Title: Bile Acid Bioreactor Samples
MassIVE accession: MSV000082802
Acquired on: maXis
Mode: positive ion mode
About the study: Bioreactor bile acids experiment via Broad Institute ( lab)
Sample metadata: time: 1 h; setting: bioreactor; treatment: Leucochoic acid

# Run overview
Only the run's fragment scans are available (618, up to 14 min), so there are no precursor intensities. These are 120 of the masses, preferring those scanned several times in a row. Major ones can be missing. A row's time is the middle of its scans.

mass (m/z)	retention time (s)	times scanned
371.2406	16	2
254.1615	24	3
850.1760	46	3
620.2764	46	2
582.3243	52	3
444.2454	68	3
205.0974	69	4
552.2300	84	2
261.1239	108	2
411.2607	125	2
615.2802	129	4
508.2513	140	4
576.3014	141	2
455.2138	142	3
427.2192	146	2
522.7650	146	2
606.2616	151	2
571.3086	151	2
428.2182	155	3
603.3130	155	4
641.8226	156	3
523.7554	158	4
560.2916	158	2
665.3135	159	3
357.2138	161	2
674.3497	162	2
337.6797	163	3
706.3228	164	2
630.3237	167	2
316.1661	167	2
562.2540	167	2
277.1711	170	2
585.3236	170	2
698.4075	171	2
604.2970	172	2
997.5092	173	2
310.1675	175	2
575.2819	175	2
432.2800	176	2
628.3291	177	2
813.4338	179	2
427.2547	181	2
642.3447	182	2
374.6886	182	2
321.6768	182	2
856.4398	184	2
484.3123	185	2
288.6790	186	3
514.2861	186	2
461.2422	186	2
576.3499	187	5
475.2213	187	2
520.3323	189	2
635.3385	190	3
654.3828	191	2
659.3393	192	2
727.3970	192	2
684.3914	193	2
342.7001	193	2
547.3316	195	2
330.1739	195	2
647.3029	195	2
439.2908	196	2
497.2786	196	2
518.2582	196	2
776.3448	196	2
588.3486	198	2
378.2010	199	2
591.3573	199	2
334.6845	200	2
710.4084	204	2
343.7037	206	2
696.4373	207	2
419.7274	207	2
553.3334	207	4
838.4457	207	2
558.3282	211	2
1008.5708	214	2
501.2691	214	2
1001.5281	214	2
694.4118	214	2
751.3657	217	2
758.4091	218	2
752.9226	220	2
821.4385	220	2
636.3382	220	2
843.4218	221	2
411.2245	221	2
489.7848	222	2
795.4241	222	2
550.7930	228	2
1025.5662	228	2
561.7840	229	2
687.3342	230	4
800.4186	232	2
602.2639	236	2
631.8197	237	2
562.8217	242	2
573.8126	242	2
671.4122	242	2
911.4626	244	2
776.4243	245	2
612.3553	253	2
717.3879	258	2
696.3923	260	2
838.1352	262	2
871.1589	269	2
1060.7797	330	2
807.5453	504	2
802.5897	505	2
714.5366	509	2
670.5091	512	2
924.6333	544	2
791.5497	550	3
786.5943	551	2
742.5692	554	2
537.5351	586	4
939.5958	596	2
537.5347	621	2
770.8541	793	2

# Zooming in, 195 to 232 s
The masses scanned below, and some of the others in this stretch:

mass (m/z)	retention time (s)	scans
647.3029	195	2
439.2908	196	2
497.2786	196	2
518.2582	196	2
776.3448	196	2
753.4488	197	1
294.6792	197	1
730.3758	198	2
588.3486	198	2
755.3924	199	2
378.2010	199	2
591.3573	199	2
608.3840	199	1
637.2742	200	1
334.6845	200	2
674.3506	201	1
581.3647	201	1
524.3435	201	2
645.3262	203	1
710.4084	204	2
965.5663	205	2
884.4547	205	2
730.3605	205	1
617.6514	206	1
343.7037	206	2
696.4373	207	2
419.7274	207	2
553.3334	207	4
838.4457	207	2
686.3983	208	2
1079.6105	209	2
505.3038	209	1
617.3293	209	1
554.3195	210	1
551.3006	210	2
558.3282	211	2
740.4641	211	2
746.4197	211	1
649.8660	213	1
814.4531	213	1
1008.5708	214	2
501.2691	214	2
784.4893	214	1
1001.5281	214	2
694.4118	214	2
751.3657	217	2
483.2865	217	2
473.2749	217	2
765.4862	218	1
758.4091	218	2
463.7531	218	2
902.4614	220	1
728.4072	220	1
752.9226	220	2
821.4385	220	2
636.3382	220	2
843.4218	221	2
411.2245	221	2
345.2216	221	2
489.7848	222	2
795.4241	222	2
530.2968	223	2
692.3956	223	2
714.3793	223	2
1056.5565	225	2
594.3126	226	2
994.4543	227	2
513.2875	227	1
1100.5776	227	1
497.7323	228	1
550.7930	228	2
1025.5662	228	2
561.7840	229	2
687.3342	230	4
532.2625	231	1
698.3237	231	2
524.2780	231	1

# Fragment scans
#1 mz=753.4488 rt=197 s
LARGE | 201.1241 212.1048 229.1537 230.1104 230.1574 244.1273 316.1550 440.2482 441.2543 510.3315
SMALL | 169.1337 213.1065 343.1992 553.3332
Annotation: Ion C35H61N8O10+, likely [M+H]+ of C35H60N8O10; structure open. Confidence 0.79.
Peak formulas, by exact mass:
  m/z 169.1337 C9H17N2O+
  m/z 201.1241 C9H17N2O3+

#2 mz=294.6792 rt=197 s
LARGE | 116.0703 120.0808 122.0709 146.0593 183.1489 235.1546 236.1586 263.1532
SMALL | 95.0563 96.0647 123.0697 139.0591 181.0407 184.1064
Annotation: No confident match or formula.

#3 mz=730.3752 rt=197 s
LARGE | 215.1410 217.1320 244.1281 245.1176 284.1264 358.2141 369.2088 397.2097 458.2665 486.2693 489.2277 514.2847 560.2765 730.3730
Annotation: Tentative formulas, best first: C46H52NO7+ 0.10.

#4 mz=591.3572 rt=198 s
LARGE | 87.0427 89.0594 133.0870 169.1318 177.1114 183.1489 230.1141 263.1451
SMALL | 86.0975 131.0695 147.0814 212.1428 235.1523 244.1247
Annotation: Likely HO-PEG13-OH, OCCOCCOCCOCCOCCOCCOCCOCCOCCOCCOCCOCCOCCO (C26H54O14, [M+H]+). Confidence 0.79. Likely class: Organooxygen compounds.
Possible structures for C26H54O14 [M+H]+ (probability):
  HO-PEG13-OH, OCCOCCOCCOCCOCCOCCOCCOCCOCCOCCOCCOCCOCCO, p=0.79
  not listed, p=0.21
Peak formulas, by exact mass:
  m/z 87.0427 C4H7O2+
  m/z 89.0594 C4H9O2+ from *CCOCCO
  m/z 131.0695 C6H11O3+
  m/z 133.0870 C6H13O3+ from *CCOCCOCCO
  m/z 147.0814 C10H11O+
  m/z 177.1114 C8H17O4+ from *CCOCCOCCOCCO
  m/z 235.1523 C11H23O5+
  m/z 263.1451 C19H19O+

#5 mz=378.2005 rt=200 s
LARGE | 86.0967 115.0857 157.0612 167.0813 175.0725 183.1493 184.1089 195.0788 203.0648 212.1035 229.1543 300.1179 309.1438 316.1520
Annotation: Likely magnesium adduct ion: MgC18H30N2O5+. Confidence 0.60.

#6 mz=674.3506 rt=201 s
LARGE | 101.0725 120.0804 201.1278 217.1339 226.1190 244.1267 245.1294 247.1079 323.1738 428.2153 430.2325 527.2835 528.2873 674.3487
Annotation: Likely CC(C)C(NC(=O)C(CO)NC(=O)C(CCC(N)=O)NC(=O)C1CCCN1C(=O)C1CCCN1C(=O)C(N)Cc1ccccc1)C(=O)O or a close isomer (C32H47N7O9, [M+H]+). Confidence 0.72. Likely class: Polypeptides.
Peak formulas, by exact mass:
  m/z 101.0725 C4H9N2O+
  m/z 120.0804 C8H10N+
  m/z 201.1278 C14H17O+
  m/z 217.1339 C13H17N2O+
  m/z 226.1190 C10H16N3O3+
  m/z 247.1079 C13H15N2O3+
  m/z 674.3487 C32H48N7O9+ precursor

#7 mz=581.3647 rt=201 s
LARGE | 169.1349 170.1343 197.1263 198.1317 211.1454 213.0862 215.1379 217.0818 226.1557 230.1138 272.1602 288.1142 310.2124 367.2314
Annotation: [M+H]+ of C28H48N6O7; a weak lead is CC(C)CC(NC(=O)C(NC(=O)C1CCCN1)C(C)C)C(=O)NCC(=O)N1CCCC1C(=O)NC(C(=O)O)C(C)C or something close to it. Confidence 0.50.
Possible structures for C28H48N6O7 [M+H]+ (probability):
  CC(C)CC(NC(=O)C(NC(=O)C1CCCN1)C(C)C)C(=O)NCC(=O)N1CCCC1C(=O)NC(C(=O)O)C(C)C, p=0.41
  not listed, p=0.59
Peak formulas, by exact mass:
  m/z 169.1349 C9H17N2O+
  m/z 211.1454 C11H19N2O2+
  m/z 215.1379 C10H19N2O3+
  m/z 226.1557 C11H20N3O2+
  m/z 230.1138 C9H16N3O4+
  m/z 272.1602 C12H22N3O4+
  m/z 288.1142 C18H14N3O+
  m/z 310.2124 C16H28N3O3+

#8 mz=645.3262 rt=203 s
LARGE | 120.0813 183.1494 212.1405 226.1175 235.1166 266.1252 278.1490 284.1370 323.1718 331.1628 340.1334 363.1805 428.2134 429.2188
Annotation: No confident match or formula.

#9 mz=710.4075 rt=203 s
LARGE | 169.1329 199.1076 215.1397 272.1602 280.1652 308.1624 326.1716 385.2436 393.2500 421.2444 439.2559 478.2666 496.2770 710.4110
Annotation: [M+H]+ of C33H55N7O10; a weak lead is CC(C)CC(NC(=O)C(NC(=O)C1CCCN1C(=O)C(N)CCC(=O)O)C(C)C)C(=O)NCC(=O)N1CCCC1C(=O)NC(C(=O)O)C(C)C or something close to it. Confidence 0.66. Likely class: Polypeptides.
Peak formulas, by exact mass:
  m/z 169.1329 C9H17N2O+
  m/z 199.1076 C9H15N2O3+
  m/z 215.1397 C10H19N2O3+
  m/z 280.1652 C14H22N3O3+
  m/z 710.4110 C33H56N7O10+ precursor

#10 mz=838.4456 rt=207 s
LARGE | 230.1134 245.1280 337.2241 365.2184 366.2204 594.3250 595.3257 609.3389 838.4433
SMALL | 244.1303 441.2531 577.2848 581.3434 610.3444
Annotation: [M+H]+ of C41H59N9O10; a weak lead is CCC(C)C(NC(=O)C1CCCN1C(=O)CNC(=O)C1CCCN1C(=O)C(Cc1ccccc1)NC(=O)C1CCCN1)C(=O)N1CCCC1C(=O)NC(CC(N)=O)C(=O)O or something close to it. Confidence 0.51. Likely class: Peptidomimetics.

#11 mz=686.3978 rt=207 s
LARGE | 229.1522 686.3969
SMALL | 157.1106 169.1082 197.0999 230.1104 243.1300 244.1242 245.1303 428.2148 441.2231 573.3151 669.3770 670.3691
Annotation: [M+H]+ of C33H51N9O7; a weak lead is CCC(C)C(NC(=O)C1CCCN1C(=O)C(Cc1ccccc1)NC(=O)C1CCCN1C(=O)CNC(=O)C(N)CCCNC(=N)N)C(=O)O or something close to it. Confidence 0.58. Likely class: Polypeptides.
Peak formulas, by exact mass:
  m/z 169.1082 C7H13N4O+
  m/z 669.3770 C33H49N8O7+ (NH3 lost)
  m/z 670.3691 C32H48N9O7+ (CH4 lost)
  m/z 686.3969 C33H52N9O7+ precursor

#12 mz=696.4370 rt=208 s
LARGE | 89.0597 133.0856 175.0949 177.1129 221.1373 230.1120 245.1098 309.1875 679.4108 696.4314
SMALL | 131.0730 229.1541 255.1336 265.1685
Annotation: Likely HO-PEG15-OH, OCCOCCOCCOCCOCCOCCOCCOCCOCCOCCOCCOCCOCCOCCOCCO (C30H62O16, [M+NH4]+). Confidence 0.70. Likely class: Organooxygen compounds.
Possible structures for C30H62O16 [M+NH4]+ (probability):
  HO-PEG15-OH, OCCOCCOCCOCCOCCOCCOCCOCCOCCOCCOCCOCCOCCOCCOCCO, p=0.70
  not listed, p=0.30
Peak formulas, by exact mass:
  m/z 89.0597 C4H9O2+ from *CCOCCO
  m/z 133.0856 C6H13O3+ from *CCOCCOCCO
  m/z 175.0949 C8H15O4+
  m/z 177.1129 C8H17O4+ from *CCOCCOCCOCCO
  m/z 221.1373 C10H21O5+ from *CCOCCOCCOCCOCCO
  m/z 679.4108 C30H63O16+ (NH3 lost)
  m/z 696.4314 C30H66NO16+ precursor

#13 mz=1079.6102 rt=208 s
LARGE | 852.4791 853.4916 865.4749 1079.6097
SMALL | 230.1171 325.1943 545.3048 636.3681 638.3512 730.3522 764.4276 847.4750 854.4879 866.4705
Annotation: Best ion formula, uncertain: C49H83N12O15+. Confidence 0.53.
Possible structures for C49H82N12O15 [M+H]+ (probability):
  CCC(C)C(NC(=O)C(N)CC(N)=O)C(=O)N1CCCC1C(=O)N1CCCC1C(=O)NC(CC(C)C)C(=O)NC(C(=O)NC(CCC(N)=O)C(=O)NC(C(=O)N1CCCC1C(=O)NC(C(=O)O)C(C)C)C(C)O)C(C)O, p=0.14
  not listed, p=0.86

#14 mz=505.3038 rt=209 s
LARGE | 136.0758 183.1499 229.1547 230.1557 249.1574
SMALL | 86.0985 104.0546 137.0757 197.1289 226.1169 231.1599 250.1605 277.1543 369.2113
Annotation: [M+H]+ of C26H40N4O6; a weak lead is CCC(C)C(NC(=O)C1CCCN1C(=O)C(NC(=O)C(N)Cc1ccc(O)cc1)C(C)CC)C(=O)O or something close to it. Confidence 0.52.
Possible structures for C26H40N4O6 [M+H]+ (probability):
  CCC(C)C(NC(=O)C1CCCN1C(=O)C(NC(=O)C(N)Cc1ccc(O)cc1)C(C)CC)C(=O)O, p=0.38
  CCC(C)C(NC(=O)C1CCCN1C(=O)C(CC(C)C)NC(=O)C(N)Cc1ccc(O)cc1)C(=O)O (in silico), p=0.03
  CCC(C)C(NC(=O)C(N)Cc1ccc(O)cc1)C(=O)N1CCCC1C(=O)NC(CC(C)C)C(=O)O (in silico), p=0.03
  not listed, p=0.56
Peak formulas, by exact mass:
  m/z 136.0758 C8H10NO+
  m/z 183.1499 C10H19N2O+
  m/z 226.1169 C10H16N3O3+
  m/z 229.1547 C11H21N2O3+
  m/z 277.1543 C15H21N2O3+

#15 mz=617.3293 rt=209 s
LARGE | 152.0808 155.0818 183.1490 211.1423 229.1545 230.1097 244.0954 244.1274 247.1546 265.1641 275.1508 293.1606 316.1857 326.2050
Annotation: Best ion formula, uncertain: C30H45N6O8+. Confidence 0.52.
Peak formulas, by exact mass:
  m/z 152.0808 C7H10N3O+
  m/z 155.0818 C7H11N2O2+
  m/z 183.1490 C10H19N2O+
  m/z 229.1545 C11H21N2O3+

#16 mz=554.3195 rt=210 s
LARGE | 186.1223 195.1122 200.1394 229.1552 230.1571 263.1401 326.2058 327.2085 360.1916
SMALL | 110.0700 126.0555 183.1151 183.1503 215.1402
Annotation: Best ion formula, uncertain: C26H44N5O8+. Confidence 0.54.
Peak formulas, by exact mass:
  m/z 110.0700 C5H8N3+
  m/z 126.0555 C6H8NO2+
  m/z 183.1151 C14H15+
  m/z 183.1503 C10H19N2O+
  m/z 186.1223 C8H16N3O2+
  m/z 195.1122 C10H15N2O2+
  m/z 200.1394 C9H18N3O2+
  m/z 215.1402 C10H19N2O3+
  m/z 229.1552 C11H21N2O3+

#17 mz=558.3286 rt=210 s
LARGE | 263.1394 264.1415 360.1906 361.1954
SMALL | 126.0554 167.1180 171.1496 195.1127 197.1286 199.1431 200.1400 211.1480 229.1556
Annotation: Likely CC(C)C(N)C(=O)NC(C(=O)N1CCCC1C(=O)N1CCCC1C(=O)NC(Cc1ccccc1)C(=O)O)C(C)C or a close isomer (C29H43N5O6, [M+H]+). Confidence 0.77. Likely class: Polypeptides.
Peak formulas, by exact mass:
  m/z 126.0554 C6H8NO2+
  m/z 167.1180 C9H15N2O+
  m/z 171.1496 C9H19N2O+
  m/z 195.1127 C10H15N2O2+
  m/z 199.1431 C10H19N2O2+
  m/z 263.1394 C14H19N2O3+

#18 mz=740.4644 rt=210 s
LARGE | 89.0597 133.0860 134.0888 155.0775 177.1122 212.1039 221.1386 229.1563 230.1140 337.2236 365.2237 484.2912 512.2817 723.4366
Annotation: [M+NH4]+ of C32H66O17; best candidate, uncertain: HO-PEG16-OH, OCCOCCOCCOCCOCCOCCOCCOCCOCCOCCOCCOCCOCCOCCOCCOCCO. Confidence 0.62.
Possible structures for C32H66O17 [M+NH4]+ (probability):
  HO-PEG16-OH, OCCOCCOCCOCCOCCOCCOCCOCCOCCOCCOCCOCCOCCOCCOCCOCCO, p=0.62
  not listed, p=0.38
Peak formulas, by exact mass:
  m/z 89.0597 C4H9O2+
  m/z 133.0860 C6H13O3+
  m/z 177.1122 C8H17O4+
  m/z 221.1386 C10H21O5+
  m/z 229.1563 C16H21O+
  m/z 337.2236 C16H33O7+
  m/z 365.2237 C28H29+
  m/z 723.4366 C32H67O17+ (NH3 lost)

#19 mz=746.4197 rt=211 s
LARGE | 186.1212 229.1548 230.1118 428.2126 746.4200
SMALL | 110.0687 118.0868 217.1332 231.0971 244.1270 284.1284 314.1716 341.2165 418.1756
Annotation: Low-mass fragments fit 118.0868 C5H12NO2+.

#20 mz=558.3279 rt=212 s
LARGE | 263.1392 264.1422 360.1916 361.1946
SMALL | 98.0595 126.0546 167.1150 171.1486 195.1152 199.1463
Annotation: Likely CC(C)C(N)C(=O)NC(C(=O)N1CCCC1C(=O)N1CCCC1C(=O)NC(Cc1ccccc1)C(=O)O)C(C)C or a close isomer (C29H43N5O6, [M+H]+). Confidence 0.78.
Peak formulas, by exact mass:
  m/z 126.0546 C6H8NO2+
  m/z 171.1486 C9H19N2O+
  m/z 195.1152 C15H15+
  m/z 263.1392 C14H19N2O3+

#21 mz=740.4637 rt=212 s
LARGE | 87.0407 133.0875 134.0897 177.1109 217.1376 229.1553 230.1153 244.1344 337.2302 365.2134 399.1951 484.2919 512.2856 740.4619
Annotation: Best ion formula, uncertain: C32H70NO17+. Confidence 0.81.
Peak formulas, by exact mass:
  m/z 133.0875 C6H13O3+
  m/z 177.1109 C8H17O4+
  m/z 244.1344 C15H18NO2+
  m/z 399.1951 C27H27O3+
  m/z 740.4619 C32H70NO17+ precursor

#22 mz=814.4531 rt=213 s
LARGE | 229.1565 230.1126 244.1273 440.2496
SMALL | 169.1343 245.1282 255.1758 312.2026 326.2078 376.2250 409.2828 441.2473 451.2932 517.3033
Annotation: Ion C37H64N7O13+, likely [M+H]+ of C37H63N7O13; structure open. A better scan would help confirm this. Confidence 0.73.
Peak formulas, by exact mass:
  m/z 169.1343 C9H17N2O+

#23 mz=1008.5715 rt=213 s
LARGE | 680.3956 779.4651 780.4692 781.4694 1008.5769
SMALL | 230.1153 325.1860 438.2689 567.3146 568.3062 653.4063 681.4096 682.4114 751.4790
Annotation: [M+H]+ of C46H77N11O14; a weak lead is CCC(C)C(NC(=O)C(CCC(=O)O)NC(=O)C(CC(C)C)NC(=O)C(CCC(N)=O)NC(=O)C1CCCN1C(=O)C(N)C(C)C)C(=O)NC(C(=O)N1CCCC1C(=O)NC(CC(N)=O)C(=O)O)C(C)C or something close to it. Confidence 0.60.

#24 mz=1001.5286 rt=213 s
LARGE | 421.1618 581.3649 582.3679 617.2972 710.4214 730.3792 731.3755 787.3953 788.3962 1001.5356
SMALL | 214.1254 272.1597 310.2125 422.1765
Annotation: [M+H]+ of C47H72N10O14; a weak lead is CC(C)CC(NC(=O)C(NC(=O)C1CCCN1C(=O)C(CCC(=O)O)NC(=O)C(CCC(N)=O)NC(=O)C(N)Cc1ccc(O)cc1)C(C)C)C(=O)NCC(=O)N1CCCC1C(=O)NC(C(=O)O)C(C)C or something close to it. A better scan would help confirm this. Confidence 0.51.
Possible structures for C47H72N10O14 [M+H]+ (probability):
  CC(C)CC(NC(=O)C(NC(=O)C1CCCN1C(=O)C(CCC(=O)O)NC(=O)C(CCC(N)=O)NC(=O)C(N)Cc1ccc(O)cc1)C(C)C)C(=O)NCC(=O)N1CCCC1C(=O)NC(C(=O)O)C(C)C, p=0.31
  not listed, p=0.69

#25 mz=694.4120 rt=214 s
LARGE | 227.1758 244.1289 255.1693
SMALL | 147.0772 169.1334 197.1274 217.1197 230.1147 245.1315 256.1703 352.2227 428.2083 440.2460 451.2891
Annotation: Ion C33H56N7O9+, likely [M+H]+ of C33H55N7O9; structure open. Confidence 0.74.
Peak formulas, by exact mass:
  m/z 147.0772 C5H11N2O3+
  m/z 169.1334 C9H17N2O+
  m/z 197.1274 C10H17N2O2+
  m/z 227.1758 C12H23N2O2+
  m/z 255.1693 C13H23N2O3+

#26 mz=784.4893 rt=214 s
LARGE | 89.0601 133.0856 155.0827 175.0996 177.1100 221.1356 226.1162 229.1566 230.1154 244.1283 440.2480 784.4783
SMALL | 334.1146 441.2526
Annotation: Likely HO-PEG17-OH, OCCOCCOCCOCCOCCOCCOCCOCCOCCOCCOCCOCCOCCOCCOCCOCCOCCO or a close isomer (C34H70O18, [M+NH4]+). Confidence 0.74.
Possible structures for C34H70O18 [M+NH4]+ (probability):
  HO-PEG17-OH, OCCOCCOCCOCCOCCOCCOCCOCCOCCOCCOCCOCCOCCOCCOCCOCCOCCO, p=0.45
  not listed, p=0.55
Peak formulas, by exact mass:
  m/z 89.0601 C4H9O2+
  m/z 133.0856 C6H13O3+
  m/z 177.1100 C8H17O4+
  m/z 229.1566 C16H21O+
  m/z 334.1146 C13H20NO9+

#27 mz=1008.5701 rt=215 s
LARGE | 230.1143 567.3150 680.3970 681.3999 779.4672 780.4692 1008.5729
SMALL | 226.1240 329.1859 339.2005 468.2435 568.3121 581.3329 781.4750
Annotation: [M+H]+ of C46H77N11O14; a weak lead is CCC(C)C(NC(=O)C(CCC(=O)O)NC(=O)C(CC(C)C)NC(=O)C(CCC(N)=O)NC(=O)C1CCCN1C(=O)C(N)C(C)C)C(=O)NC(C(=O)N1CCCC1C(=O)NC(CC(N)=O)C(=O)O)C(C)C or something close to it. Confidence 0.61.

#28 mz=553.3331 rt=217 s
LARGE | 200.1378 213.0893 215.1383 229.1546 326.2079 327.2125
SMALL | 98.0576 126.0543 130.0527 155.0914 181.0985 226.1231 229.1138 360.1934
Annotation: [M+H]+ of C26H44N6O7; a weak lead is CCC(C)C(NC(=O)C(N)CC(N)=O)C(=O)N1CCCC1C(=O)N1CCCC1C(=O)NC(CC(C)C)C(=O)O or something close to it. Confidence 0.51. Likely class: Polypeptides. A better scan would help confirm this.
Possible structures for C26H44N6O7 [M+H]+ (probability):
  CCC(C)C(NC(=O)C(N)CC(N)=O)C(=O)N1CCCC1C(=O)N1CCCC1C(=O)NC(CC(C)C)C(=O)O, p=0.29
  CCC(C)C(NC(=O)C1CCCN1C(=O)C1CCCN1C(=O)C(NC(=O)C(N)CC(N)=O)C(C)CC)C(=O)O (in silico), p=0.04
  not listed, p=0.67
Peak formulas, by exact mass:
  m/z 126.0543 C6H8NO2+
  m/z 155.0914 C6H11N4O+
  m/z 181.0985 C9H13N2O2+
  m/z 215.1383 C10H19N2O3+
  m/z 226.1231 C15H16NO+
  m/z 229.1138 C5H17N4O6+
  m/z 229.1546 C11H21N2O3+

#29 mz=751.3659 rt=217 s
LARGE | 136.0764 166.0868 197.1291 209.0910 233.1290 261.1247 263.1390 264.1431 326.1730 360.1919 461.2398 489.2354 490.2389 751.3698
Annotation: Likely CC(C)C(NC(=O)C1CCCN1C(=O)C(N)Cc1ccc(O)cc1)C(=O)NC(CCC(=O)O)C(=O)N1CCCC1C(=O)NC(Cc1ccccc1)C(=O)O or a close isomer (C38H50N6O10, [M+H]+). Confidence 0.77.
Peak formulas, by exact mass:
  m/z 136.0764 C8H10NO+
  m/z 166.0868 C9H12NO2+
  m/z 197.1291 C10H17N2O2+
  m/z 209.0910 C10H13N2O3+
  m/z 233.1290 C13H17N2O2+
  m/z 263.1390 C14H19N2O3+
  m/z 751.3698 C38H51N6O10+ precursor

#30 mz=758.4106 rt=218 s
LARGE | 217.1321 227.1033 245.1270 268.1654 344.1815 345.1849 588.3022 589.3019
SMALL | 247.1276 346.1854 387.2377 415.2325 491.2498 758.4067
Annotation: Ion C37H56N7O10+, likely [M+H]+ of C37H55N7O10; structure open. Confidence 0.88. Likely class: Carboxylic acids and derivatives.
Possible structures for C37H55N7O10 [M+H]+ (probability):
  CC(NC(=O)C(N)C(C)C)C(=O)N1CCCC1C(=O)NC(Cc1ccccc1)C(=O)N1CCCC1C(=O)NC(CCC(=O)O)C(=O)NC(C(=O)O)C(C)C (in silico), p=0.22
  not listed, p=0.78
Peak formulas, by exact mass:
  m/z 268.1654 C13H22N3O3+
  m/z 758.4067 C37H56N7O10+ precursor

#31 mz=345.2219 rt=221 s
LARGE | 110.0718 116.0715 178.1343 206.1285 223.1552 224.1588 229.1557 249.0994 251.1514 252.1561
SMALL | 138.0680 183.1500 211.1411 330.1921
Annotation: Likely magnesium adduct ion: MgC13H34N2O5Na+. Confidence 0.51.

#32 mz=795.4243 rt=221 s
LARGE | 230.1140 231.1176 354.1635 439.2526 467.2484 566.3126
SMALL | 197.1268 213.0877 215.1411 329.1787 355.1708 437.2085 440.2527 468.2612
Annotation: Ion C36H59N8O12+, likely [M+H]+ of C36H58N8O12; structure open. Confidence 0.76.
Possible structures for C36H58N8O12 [M+H]+ (probability):
  CCC(C)C(NC(=O)C(CCC(=O)O)NC(=O)C(CC(C)C)NC(=O)C1CCC(=O)N1)C(=O)NC(C(=O)N1CCCC1C(=O)NC(CC(N)=O)C(=O)O)C(C)C (in silico), p=0.08
  CCC(C)C(NC(=O)C1CCC(=O)N1)C(=O)NC(CCC(=O)O)C(=O)NC(C(=O)NC(C(=O)N1CCCC1C(=O)NC(CC(N)=O)C(=O)O)C(C)C)C(C)CC (in silico), p=0.03
  not listed, p=0.89

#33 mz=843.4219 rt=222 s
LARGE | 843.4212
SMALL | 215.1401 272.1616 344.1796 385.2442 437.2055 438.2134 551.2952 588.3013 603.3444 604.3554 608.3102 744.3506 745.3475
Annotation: Ion C38H60N8NaO12+, likely [M+Na]+ of C38H60N8O12; structure open. Another ion of the same compound would help confirm this. Confidence 0.85.

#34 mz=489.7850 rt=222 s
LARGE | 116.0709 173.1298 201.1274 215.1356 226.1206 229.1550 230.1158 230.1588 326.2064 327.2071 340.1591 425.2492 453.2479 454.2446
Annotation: Low-mass fragments fit 116.0709 C5H10NO2+.

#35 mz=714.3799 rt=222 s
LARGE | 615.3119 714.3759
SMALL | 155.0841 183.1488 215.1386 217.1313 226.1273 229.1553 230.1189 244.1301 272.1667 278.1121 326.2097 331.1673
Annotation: No annotation.

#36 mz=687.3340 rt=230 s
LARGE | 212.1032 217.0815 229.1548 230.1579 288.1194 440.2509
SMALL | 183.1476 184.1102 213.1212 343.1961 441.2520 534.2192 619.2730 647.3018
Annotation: No annotation.

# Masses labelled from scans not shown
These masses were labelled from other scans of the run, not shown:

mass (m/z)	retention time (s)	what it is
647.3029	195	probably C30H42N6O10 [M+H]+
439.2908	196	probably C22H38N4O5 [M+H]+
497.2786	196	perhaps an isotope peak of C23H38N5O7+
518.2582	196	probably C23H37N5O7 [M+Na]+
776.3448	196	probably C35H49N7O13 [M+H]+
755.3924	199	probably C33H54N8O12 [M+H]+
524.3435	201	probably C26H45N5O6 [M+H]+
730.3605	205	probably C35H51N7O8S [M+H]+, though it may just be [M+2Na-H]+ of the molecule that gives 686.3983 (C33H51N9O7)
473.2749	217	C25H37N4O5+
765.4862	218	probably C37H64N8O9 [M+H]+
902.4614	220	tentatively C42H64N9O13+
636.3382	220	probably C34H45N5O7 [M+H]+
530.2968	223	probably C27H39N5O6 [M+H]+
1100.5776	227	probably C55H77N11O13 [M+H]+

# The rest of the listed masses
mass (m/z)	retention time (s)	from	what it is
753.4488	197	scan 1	probably C35H60N8O10 [M+H]+
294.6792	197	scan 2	no label
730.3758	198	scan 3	no label
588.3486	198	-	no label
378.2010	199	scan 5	probably a magnesium adduct ion
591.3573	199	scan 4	likely HO-PEG13-OH, C26H54O14 [M+H]+, usually a lab contaminant
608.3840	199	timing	probably [M+NH4]+ of the molecule that gives 591.3573 (likely HO-PEG13-OH), usually a lab contaminant
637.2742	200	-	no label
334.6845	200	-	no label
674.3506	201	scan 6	likely CC(C)C(NC(=O)C(CO)NC(=O)C(CCC(N)=O)NC(=O)C1CCCN1C(=O)C1CCCN1C(=O)C(N)Cc1ccccc1)C(=O)O or an isomer, C32H47N7O9 [M+H]+
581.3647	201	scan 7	tentatively CC(C)CC(NC(=O)C(NC(=O)C1CCCN1)C(C)C)C(=O)NCC(=O)N1CCCC1C(=O)NC(C(=O)O)C(C)C or an isomer, C28H48N6O7 [M+H]+
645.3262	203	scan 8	no label
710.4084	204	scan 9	tentatively CC(C)CC(NC(=O)C(NC(=O)C1CCCN1C(=O)C(N)CCC(=O)O)C(C)C)C(=O)NCC(=O)N1CCCC1C(=O)NC(C(=O)O)C(C)C or an isomer, C33H55N7O10 [M+H]+
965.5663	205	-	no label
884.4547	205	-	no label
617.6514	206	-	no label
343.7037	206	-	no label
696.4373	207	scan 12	likely HO-PEG15-OH, C30H62O16 [M+NH4]+, usually a lab contaminant
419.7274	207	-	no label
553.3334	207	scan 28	tentatively CCC(C)C(NC(=O)C(N)CC(N)=O)C(=O)N1CCCC1C(=O)N1CCCC1C(=O)NC(CC(C)C)C(=O)O or an isomer, C26H44N6O7 [M+H]+
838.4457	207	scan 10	tentatively CCC(C)C(NC(=O)C1CCCN1C(=O)CNC(=O)C1CCCN1C(=O)C(Cc1ccccc1)NC(=O)C1CCCN1)C(=O)N1CCCC1C(=O)NC(CC(N)=O)C(=O)O or an isomer, C41H59N9O10 [M+H]+
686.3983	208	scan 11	tentatively CCC(C)C(NC(=O)C1CCCN1C(=O)C(Cc1ccccc1)NC(=O)C1CCCN1C(=O)CNC(=O)C(N)CCCNC(=N)N)C(=O)O or an isomer, C33H51N9O7 [M+H]+
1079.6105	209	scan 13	tentatively C49H83N12O15+
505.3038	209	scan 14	tentatively CCC(C)C(NC(=O)C1CCCN1C(=O)C(NC(=O)C(N)Cc1ccc(O)cc1)C(C)CC)C(=O)O or an isomer, C26H40N4O6 [M+H]+
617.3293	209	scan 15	tentatively C30H45N6O8+
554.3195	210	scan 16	tentatively C26H44N5O8+
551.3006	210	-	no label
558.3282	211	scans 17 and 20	likely CC(C)C(N)C(=O)NC(C(=O)N1CCCC1C(=O)N1CCCC1C(=O)NC(Cc1ccccc1)C(=O)O)C(C)C or an isomer, C29H43N5O6 [M+H]+
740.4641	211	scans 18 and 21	tentatively HO-PEG16-OH, C32H66O17 [M+NH4]+, usually a lab contaminant
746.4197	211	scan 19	no label
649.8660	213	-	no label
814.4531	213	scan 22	probably C37H63N7O13 [M+H]+
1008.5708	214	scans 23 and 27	tentatively CCC(C)C(NC(=O)C(CCC(=O)O)NC(=O)C(CC(C)C)NC(=O)C(CCC(N)=O)NC(=O)C1CCCN1C(=O)C(N)C(C)C)C(=O)NC(C(=O)N1CCCC1C(=O)NC(CC(N)=O)C(=O)O)C(C)C or an isomer, C46H77N11O14 [M+H]+
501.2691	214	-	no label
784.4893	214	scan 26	likely HO-PEG17-OH or an isomer, C34H70O18 [M+NH4]+, usually a lab contaminant
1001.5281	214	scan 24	tentatively CC(C)CC(NC(=O)C(NC(=O)C1CCCN1C(=O)C(CCC(=O)O)NC(=O)C(CCC(N)=O)NC(=O)C(N)Cc1ccc(O)cc1)C(C)C)C(=O)NCC(=O)N1CCCC1C(=O)NC(C(=O)O)C(C)C or an isomer, C47H72N10O14 [M+H]+
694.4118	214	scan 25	probably C33H55N7O9 [M+H]+
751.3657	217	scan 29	likely CC(C)C(NC(=O)C1CCCN1C(=O)C(N)Cc1ccc(O)cc1)C(=O)NC(CCC(=O)O)C(=O)N1CCCC1C(=O)NC(Cc1ccccc1)C(=O)O or an isomer, C38H50N6O10 [M+H]+
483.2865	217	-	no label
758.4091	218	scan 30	probably C37H55N7O10 [M+H]+
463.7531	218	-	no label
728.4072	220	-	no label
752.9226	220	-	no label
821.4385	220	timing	probably [M+H]+ of the molecule that gives 843.4218 (C38H60N8O12)
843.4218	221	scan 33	probably C38H60N8O12 [M+Na]+
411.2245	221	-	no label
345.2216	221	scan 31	probably a magnesium adduct ion
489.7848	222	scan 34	no label
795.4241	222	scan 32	probably C36H58N8O12 [M+H]+
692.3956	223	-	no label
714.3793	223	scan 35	no label
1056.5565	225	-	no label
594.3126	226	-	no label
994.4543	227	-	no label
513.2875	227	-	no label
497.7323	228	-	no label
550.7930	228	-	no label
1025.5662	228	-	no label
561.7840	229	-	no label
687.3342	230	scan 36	no label
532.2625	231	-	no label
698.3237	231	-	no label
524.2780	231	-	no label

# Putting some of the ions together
- At 199 s, 2 masses probably come from one molecule, likely HO-PEG13-OH (C26H54O14), usually a lab contaminant: 591.3573 [M+H]+ and 608.3840 [M+NH4]+.
- At 221 s, 2 masses probably come from one molecule, C38H60N8O12: 843.4218 [M+Na]+ and 821.4385 [M+H]+.